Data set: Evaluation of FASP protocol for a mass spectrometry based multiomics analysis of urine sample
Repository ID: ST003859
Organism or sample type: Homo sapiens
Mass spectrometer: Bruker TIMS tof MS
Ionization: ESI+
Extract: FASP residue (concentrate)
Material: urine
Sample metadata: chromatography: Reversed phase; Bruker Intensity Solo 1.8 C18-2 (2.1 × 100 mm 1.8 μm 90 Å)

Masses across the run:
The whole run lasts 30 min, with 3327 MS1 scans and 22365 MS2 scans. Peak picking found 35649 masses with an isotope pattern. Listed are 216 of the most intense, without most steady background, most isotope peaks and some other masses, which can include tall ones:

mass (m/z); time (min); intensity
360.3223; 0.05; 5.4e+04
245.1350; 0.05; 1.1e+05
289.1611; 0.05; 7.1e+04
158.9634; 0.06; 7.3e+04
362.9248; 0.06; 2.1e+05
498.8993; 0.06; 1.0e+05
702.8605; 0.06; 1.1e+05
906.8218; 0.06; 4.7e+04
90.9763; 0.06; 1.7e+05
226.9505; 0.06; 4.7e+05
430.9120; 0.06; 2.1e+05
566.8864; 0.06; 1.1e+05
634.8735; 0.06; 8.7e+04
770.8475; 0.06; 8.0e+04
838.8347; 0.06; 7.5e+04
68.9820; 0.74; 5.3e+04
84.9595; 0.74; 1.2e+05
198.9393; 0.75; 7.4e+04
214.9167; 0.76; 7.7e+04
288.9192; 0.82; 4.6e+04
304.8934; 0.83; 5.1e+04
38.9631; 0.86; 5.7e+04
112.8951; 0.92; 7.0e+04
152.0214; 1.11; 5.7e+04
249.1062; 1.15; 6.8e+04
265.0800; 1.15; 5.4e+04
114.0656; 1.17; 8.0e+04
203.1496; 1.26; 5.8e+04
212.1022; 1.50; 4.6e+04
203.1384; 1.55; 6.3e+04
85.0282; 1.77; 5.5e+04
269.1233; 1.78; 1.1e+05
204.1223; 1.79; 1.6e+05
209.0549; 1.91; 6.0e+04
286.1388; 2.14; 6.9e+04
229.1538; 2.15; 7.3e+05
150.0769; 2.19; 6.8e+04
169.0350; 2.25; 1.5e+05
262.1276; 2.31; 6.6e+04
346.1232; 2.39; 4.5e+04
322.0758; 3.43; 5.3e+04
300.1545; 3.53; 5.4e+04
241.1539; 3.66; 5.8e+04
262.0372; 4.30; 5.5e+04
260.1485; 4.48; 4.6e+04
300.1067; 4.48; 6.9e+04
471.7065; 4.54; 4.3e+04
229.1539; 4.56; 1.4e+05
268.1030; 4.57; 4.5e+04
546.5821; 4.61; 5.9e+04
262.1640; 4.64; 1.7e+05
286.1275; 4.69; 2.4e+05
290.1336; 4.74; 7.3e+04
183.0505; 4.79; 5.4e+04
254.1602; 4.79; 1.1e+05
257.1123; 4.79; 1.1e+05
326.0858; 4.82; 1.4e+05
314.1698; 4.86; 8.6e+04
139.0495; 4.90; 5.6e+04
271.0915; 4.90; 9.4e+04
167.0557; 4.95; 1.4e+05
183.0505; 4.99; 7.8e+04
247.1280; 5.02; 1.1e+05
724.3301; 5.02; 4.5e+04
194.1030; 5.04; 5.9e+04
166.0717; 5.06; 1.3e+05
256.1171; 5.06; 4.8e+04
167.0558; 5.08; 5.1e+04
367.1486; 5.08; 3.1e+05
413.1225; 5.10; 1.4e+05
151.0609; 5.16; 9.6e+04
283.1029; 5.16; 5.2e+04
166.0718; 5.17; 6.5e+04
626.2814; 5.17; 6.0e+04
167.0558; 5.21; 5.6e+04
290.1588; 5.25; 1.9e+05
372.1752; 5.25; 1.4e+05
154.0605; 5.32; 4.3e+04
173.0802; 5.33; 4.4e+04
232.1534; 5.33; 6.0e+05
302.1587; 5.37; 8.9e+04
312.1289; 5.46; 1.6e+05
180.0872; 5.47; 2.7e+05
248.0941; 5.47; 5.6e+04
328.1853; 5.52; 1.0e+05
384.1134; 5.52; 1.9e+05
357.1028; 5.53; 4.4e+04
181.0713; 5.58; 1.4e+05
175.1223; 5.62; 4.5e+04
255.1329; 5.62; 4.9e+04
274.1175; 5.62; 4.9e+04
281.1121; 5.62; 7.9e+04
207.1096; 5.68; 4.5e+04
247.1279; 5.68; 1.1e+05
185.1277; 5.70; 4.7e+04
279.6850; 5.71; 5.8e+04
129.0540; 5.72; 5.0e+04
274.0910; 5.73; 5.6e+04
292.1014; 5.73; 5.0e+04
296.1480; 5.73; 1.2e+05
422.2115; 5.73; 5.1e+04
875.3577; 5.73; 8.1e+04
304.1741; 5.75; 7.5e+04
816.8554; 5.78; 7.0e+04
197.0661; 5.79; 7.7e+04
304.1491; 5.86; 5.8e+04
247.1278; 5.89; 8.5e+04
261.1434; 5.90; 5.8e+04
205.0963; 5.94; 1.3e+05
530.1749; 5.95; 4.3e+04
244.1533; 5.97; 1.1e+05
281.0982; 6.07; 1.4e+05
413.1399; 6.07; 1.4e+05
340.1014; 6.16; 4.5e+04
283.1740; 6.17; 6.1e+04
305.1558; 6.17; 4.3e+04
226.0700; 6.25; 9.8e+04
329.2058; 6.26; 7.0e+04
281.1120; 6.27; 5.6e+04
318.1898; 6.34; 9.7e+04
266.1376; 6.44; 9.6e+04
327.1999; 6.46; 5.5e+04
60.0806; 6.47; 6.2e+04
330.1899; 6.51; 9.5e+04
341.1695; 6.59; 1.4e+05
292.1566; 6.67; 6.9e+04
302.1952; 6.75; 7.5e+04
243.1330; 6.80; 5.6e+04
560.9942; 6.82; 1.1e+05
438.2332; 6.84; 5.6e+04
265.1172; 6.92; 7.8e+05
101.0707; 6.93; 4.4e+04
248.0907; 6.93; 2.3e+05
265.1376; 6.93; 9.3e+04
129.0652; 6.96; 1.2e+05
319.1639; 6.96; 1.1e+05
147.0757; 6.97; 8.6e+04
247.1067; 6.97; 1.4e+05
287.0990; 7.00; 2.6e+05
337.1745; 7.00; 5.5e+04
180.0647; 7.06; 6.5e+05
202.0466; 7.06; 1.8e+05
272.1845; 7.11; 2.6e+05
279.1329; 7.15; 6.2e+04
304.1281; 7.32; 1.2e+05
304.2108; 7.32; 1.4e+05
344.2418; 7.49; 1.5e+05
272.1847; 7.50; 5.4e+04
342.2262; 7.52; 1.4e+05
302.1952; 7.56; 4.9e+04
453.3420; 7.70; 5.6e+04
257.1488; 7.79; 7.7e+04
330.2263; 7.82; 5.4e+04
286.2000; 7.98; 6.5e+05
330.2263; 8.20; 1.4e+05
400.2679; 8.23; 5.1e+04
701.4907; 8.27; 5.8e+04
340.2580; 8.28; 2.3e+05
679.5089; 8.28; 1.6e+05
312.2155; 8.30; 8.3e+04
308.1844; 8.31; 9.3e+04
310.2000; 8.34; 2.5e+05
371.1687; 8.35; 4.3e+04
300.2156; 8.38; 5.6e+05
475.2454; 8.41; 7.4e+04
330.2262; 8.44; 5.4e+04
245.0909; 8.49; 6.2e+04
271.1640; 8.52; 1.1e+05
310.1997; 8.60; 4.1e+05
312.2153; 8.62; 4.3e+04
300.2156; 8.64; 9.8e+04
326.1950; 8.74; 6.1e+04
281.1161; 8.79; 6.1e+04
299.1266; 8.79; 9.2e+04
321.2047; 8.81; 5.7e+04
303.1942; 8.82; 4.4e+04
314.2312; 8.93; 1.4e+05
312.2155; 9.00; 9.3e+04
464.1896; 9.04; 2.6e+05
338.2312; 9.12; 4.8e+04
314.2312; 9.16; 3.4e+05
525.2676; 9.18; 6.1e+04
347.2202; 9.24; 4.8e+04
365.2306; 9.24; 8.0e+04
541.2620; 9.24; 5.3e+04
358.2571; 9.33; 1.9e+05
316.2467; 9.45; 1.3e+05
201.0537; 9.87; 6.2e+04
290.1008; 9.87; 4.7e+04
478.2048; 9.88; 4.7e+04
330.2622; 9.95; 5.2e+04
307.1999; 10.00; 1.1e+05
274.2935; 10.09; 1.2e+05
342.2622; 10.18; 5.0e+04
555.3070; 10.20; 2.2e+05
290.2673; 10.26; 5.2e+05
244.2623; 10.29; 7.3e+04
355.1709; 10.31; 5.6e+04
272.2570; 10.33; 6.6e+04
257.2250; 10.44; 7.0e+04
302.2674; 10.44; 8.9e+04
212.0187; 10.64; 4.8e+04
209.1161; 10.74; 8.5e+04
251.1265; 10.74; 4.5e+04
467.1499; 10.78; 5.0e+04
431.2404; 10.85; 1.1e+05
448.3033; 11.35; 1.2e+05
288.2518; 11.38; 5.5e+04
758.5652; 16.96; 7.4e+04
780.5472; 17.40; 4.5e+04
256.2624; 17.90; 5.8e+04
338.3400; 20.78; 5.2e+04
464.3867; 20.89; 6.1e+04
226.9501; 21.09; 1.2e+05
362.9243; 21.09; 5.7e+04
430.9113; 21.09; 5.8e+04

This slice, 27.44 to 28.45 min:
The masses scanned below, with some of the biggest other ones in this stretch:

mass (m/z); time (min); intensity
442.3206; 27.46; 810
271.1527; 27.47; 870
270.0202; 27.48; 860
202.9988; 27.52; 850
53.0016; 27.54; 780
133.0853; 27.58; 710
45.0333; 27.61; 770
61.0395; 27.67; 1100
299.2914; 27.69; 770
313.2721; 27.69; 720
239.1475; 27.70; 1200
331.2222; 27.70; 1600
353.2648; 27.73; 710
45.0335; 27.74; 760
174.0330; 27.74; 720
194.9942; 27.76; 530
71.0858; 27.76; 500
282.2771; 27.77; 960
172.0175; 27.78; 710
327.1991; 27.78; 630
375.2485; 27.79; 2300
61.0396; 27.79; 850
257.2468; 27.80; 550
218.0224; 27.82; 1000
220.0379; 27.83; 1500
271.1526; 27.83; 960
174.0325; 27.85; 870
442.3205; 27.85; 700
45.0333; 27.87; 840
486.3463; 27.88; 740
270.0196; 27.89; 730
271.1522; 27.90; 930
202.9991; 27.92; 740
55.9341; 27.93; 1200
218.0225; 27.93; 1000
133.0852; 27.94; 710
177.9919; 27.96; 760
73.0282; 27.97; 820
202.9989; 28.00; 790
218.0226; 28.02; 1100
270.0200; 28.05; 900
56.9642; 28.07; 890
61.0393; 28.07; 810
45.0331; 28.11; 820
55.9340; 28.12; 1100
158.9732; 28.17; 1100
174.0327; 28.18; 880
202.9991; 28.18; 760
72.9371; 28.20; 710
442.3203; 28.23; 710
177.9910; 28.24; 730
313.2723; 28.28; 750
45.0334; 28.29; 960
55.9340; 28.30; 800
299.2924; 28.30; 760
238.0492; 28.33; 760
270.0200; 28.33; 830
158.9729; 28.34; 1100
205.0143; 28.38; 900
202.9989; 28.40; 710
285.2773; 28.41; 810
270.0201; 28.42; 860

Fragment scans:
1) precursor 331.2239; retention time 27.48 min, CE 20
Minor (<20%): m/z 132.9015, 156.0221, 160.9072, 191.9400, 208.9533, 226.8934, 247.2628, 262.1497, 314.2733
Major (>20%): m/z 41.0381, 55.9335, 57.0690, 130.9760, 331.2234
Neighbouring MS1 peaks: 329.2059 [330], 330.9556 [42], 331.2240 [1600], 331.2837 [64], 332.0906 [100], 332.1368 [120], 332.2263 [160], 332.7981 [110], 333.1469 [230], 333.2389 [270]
Fragments with one fitting formula: 57.0690 C4H9+, 41.0381 C3H5+.

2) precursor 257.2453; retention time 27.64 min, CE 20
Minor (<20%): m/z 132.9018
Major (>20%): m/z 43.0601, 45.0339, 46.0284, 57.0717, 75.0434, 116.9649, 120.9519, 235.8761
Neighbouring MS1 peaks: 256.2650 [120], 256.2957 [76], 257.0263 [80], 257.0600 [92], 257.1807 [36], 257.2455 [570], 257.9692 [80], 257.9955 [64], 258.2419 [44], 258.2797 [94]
Ion formula probably C16H33O2+. This scan alone may not settle the call. Some main peaks are unassigned, so the spectrum may be mixed.

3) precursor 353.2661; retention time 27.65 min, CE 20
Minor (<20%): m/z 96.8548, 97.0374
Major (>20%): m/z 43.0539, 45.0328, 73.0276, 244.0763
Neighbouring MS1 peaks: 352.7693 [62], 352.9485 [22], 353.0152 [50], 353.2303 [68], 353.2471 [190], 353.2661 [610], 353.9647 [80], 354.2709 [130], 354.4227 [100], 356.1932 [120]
Fragments with one fitting formula: 73.0276 C3H5O2+, 45.0328 C2H5O+, 43.0539 C3H7+. Ranked ion formulas (unconfirmed): C21H37O4+, score 0.43.

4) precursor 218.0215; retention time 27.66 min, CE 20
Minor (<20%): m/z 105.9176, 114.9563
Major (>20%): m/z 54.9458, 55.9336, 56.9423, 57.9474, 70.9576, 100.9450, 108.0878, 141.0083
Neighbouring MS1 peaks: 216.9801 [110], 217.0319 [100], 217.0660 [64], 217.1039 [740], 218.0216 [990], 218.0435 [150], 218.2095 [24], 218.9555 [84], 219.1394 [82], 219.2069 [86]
Likely inorganic or metal-containing ion. (p = 0.65)

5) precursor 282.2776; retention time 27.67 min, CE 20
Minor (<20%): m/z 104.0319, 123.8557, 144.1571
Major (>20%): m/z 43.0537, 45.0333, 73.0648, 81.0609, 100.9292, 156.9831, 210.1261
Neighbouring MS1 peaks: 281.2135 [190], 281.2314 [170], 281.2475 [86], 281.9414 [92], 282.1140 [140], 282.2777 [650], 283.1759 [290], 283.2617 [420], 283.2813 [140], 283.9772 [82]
Composition C18H36NO+; not identified further. Some main peaks are unassigned, so the spectrum may be mixed.

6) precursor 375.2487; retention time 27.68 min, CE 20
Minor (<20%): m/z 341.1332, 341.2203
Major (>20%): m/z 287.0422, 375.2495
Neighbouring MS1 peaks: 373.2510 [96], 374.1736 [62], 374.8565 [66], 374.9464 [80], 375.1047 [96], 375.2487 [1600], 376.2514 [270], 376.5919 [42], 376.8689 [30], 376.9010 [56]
Ion formula probably C21H36NaO4+. Another ion of the same compound would help confirm this.

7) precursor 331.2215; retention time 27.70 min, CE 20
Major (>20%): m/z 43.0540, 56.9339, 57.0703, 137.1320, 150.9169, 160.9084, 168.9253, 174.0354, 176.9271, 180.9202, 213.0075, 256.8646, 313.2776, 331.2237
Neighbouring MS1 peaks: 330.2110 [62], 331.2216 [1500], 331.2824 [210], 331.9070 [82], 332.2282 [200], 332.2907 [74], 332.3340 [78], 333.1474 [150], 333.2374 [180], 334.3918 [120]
Fragments with one fitting formula: 137.1320 C10H17+, 57.0703 C4H9+, 43.0540 C3H7+.

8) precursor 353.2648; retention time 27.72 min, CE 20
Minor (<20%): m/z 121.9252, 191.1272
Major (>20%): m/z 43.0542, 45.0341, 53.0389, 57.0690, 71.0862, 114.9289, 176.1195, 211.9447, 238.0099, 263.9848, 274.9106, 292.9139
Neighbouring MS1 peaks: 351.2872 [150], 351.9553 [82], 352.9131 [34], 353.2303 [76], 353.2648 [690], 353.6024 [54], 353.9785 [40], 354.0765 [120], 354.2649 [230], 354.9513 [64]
Ion formula probably C19H38NaO4+. Another ion of the same compound would help confirm this. (p = 0.73).
Peak assignments: 191.1272 C9H19O4+; 71.0862 C5H11+; 57.0690 C4H9+; 53.0389 C4H5+; 45.0341 C2H5O+; 43.0542 C3H7+

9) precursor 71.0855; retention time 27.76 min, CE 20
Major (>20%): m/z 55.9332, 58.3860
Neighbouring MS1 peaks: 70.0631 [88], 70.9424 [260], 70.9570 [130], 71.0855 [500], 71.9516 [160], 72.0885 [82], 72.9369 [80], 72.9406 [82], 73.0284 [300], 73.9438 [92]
Ion formula probably C5H11+. Possibly formed in the source. Some main peaks are unassigned, so the spectrum may be mixed.

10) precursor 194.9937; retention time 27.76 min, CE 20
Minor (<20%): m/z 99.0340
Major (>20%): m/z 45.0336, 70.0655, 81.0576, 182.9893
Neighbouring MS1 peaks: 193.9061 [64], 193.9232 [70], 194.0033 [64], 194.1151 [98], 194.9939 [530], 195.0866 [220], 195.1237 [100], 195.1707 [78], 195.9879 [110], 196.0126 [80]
No confident match or formula.

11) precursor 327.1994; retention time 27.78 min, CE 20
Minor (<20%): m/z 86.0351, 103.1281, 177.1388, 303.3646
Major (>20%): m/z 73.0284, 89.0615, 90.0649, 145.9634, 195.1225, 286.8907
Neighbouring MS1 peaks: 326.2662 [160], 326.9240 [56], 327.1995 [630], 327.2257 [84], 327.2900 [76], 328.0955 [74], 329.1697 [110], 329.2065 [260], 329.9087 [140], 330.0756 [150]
Ion formula probably C14H31O8+. Some main peaks are unassigned, so the spectrum may be mixed.

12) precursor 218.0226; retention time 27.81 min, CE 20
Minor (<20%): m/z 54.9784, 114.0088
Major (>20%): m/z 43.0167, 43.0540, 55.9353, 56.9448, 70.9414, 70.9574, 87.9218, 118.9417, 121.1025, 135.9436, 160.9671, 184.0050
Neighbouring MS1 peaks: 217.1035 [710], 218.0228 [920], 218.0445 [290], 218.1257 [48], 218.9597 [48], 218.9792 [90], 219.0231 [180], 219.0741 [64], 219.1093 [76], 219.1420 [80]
Likely inorganic or metal-containing ion. (p = 0.65)

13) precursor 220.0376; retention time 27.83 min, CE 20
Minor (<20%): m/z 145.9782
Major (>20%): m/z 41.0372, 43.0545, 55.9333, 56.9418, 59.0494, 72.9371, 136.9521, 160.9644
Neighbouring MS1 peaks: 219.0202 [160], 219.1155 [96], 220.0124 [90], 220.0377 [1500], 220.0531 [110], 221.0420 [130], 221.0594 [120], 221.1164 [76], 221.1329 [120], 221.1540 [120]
Likely inorganic or metal-containing ion. This scan alone may not settle the call. (p = 0.78)

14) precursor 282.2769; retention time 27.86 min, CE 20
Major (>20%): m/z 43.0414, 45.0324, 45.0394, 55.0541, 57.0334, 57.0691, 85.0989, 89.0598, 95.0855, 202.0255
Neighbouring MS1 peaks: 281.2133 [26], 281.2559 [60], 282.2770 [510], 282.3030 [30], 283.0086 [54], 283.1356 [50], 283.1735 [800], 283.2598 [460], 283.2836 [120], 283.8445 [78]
Ion formula probably C18H36NO+. This scan alone may not settle the call. (p = 0.86).
Peak assignments: 95.0855 C7H11+; 57.0691 C4H9+; 57.0334 C3H5O+; 55.0541 C4H7+; 45.0324 C2H5O+

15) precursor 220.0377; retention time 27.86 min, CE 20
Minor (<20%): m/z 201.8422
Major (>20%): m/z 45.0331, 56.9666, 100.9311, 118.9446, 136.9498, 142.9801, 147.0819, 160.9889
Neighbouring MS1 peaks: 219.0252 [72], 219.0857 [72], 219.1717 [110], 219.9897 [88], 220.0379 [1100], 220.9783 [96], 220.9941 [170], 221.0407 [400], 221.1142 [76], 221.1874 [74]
Likely inorganic or metal-containing ion. (p = 0.65)

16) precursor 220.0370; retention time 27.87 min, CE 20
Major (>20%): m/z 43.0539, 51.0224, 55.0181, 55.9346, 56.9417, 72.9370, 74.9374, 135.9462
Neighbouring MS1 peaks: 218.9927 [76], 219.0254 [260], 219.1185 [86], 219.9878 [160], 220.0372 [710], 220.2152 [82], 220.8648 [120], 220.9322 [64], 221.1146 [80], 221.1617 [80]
Likely inorganic or metal-containing ion. (p = 0.65)

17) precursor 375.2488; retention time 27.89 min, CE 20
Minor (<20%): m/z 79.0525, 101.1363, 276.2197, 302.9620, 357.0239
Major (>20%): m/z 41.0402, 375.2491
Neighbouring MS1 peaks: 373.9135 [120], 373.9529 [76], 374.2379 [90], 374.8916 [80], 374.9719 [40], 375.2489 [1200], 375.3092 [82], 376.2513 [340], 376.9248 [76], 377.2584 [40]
Ion formula probably C21H36NaO4+. Another ion of the same compound would help confirm this.

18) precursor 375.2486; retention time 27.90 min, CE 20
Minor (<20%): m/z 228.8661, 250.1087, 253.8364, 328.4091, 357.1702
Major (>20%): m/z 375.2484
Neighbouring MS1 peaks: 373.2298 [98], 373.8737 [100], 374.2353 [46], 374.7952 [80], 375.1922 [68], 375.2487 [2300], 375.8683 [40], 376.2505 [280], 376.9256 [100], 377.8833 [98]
Ion formula probably C21H36NaO4+. Another ion of the same compound would help confirm this.

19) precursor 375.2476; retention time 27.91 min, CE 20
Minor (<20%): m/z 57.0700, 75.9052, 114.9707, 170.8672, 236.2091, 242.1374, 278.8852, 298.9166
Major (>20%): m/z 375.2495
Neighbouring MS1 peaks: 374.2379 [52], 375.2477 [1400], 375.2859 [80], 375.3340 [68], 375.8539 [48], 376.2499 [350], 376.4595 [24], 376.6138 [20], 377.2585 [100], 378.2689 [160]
Ion formula probably C21H36NaO4+. Another ion of the same compound would help confirm this.

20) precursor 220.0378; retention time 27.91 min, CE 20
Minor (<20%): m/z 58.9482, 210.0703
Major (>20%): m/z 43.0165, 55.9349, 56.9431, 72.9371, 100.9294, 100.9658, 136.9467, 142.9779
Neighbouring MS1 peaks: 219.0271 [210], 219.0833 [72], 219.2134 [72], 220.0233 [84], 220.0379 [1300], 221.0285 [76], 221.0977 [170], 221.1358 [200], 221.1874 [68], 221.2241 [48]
Likely inorganic or metal-containing ion. (p = 0.65)

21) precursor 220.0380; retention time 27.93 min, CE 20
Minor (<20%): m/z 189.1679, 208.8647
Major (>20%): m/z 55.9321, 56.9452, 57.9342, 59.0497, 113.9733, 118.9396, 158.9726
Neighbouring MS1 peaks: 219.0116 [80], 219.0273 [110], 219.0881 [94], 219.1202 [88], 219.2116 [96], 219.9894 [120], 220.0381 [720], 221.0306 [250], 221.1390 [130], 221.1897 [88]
Likely inorganic or metal-containing ion. (p = 0.65)

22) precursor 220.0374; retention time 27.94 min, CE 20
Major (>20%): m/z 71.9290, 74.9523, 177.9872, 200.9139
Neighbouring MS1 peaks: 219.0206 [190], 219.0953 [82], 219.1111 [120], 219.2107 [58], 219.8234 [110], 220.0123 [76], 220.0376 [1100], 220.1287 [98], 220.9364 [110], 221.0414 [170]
Likely inorganic or metal-containing ion. (p = 0.65)

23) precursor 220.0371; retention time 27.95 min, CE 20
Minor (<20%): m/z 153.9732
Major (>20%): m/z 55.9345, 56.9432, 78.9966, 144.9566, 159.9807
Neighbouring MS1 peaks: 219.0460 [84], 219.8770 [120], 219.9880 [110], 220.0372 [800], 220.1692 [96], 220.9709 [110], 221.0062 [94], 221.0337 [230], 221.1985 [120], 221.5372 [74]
Likely inorganic or metal-containing ion. (p = 0.65)

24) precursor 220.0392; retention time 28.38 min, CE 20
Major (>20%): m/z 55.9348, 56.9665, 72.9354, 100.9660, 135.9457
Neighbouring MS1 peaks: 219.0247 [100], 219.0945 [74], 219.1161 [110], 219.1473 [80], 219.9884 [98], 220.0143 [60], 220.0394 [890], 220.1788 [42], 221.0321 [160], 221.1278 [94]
Likely inorganic or metal-containing ion. (p = 0.65)

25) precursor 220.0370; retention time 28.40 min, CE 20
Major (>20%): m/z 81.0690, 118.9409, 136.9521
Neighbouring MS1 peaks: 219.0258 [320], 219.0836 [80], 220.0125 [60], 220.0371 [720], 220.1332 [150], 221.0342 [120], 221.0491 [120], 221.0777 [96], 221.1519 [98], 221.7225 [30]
Likely inorganic or metal-containing ion. This scan alone may not settle the call. (p = 0.78)

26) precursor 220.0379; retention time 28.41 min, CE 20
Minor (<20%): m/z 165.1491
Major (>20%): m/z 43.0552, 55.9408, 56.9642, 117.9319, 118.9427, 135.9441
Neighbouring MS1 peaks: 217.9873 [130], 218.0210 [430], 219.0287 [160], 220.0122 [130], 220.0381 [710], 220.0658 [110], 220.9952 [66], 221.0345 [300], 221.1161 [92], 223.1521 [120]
Likely inorganic or metal-containing ion. (p = 0.65)

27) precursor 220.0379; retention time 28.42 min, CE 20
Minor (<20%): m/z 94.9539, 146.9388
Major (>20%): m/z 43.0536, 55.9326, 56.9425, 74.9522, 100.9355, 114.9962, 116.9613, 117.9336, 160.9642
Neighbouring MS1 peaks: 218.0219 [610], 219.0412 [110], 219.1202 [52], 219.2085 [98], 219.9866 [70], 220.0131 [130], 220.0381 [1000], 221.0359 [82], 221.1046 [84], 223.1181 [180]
Likely inorganic or metal-containing ion. (p = 0.65)

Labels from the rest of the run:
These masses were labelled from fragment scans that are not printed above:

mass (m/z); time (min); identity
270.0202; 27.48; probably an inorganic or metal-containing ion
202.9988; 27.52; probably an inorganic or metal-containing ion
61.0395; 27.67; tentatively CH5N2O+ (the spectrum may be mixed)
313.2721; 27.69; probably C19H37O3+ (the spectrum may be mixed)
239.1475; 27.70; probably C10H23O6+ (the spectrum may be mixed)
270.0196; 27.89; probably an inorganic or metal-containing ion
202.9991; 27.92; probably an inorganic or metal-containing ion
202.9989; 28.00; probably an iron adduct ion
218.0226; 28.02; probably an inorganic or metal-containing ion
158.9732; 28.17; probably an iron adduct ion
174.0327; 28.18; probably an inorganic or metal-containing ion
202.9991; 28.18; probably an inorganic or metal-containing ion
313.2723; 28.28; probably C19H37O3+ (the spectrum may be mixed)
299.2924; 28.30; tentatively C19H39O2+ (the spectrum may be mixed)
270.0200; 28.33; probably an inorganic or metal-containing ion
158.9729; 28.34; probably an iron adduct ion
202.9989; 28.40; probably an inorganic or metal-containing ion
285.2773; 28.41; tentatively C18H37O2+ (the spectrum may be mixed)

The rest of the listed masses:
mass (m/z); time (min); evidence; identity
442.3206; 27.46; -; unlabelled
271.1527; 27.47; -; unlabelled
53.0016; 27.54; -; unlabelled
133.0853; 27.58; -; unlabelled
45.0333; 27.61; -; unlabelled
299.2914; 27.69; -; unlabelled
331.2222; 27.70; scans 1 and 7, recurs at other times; unlabelled (perhaps background, or a peak's tail)
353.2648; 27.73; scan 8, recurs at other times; tentatively C19H38NaO4+ (perhaps background, or a peak's tail)
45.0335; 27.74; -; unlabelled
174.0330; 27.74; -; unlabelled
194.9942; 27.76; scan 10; unlabelled
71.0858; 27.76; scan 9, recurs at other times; tentatively C5H11+ (the spectrum may be mixed) (perhaps background, or a peak's tail)
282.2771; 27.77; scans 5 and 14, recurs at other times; probably C18H36NO+ (the spectrum may be mixed) (perhaps background, or a peak's tail)
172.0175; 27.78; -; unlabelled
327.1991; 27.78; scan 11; tentatively C14H31O8+ (the spectrum may be mixed)
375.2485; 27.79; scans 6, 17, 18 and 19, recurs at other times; tentatively C21H36NaO4+ (perhaps background, or a peak's tail)
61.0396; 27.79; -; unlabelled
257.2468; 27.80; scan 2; tentatively C16H33O2+ (the spectrum may be mixed)
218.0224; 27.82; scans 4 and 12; probably an inorganic or metal-containing ion
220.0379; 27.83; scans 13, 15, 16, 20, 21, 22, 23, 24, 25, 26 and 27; probably an inorganic or metal-containing ion
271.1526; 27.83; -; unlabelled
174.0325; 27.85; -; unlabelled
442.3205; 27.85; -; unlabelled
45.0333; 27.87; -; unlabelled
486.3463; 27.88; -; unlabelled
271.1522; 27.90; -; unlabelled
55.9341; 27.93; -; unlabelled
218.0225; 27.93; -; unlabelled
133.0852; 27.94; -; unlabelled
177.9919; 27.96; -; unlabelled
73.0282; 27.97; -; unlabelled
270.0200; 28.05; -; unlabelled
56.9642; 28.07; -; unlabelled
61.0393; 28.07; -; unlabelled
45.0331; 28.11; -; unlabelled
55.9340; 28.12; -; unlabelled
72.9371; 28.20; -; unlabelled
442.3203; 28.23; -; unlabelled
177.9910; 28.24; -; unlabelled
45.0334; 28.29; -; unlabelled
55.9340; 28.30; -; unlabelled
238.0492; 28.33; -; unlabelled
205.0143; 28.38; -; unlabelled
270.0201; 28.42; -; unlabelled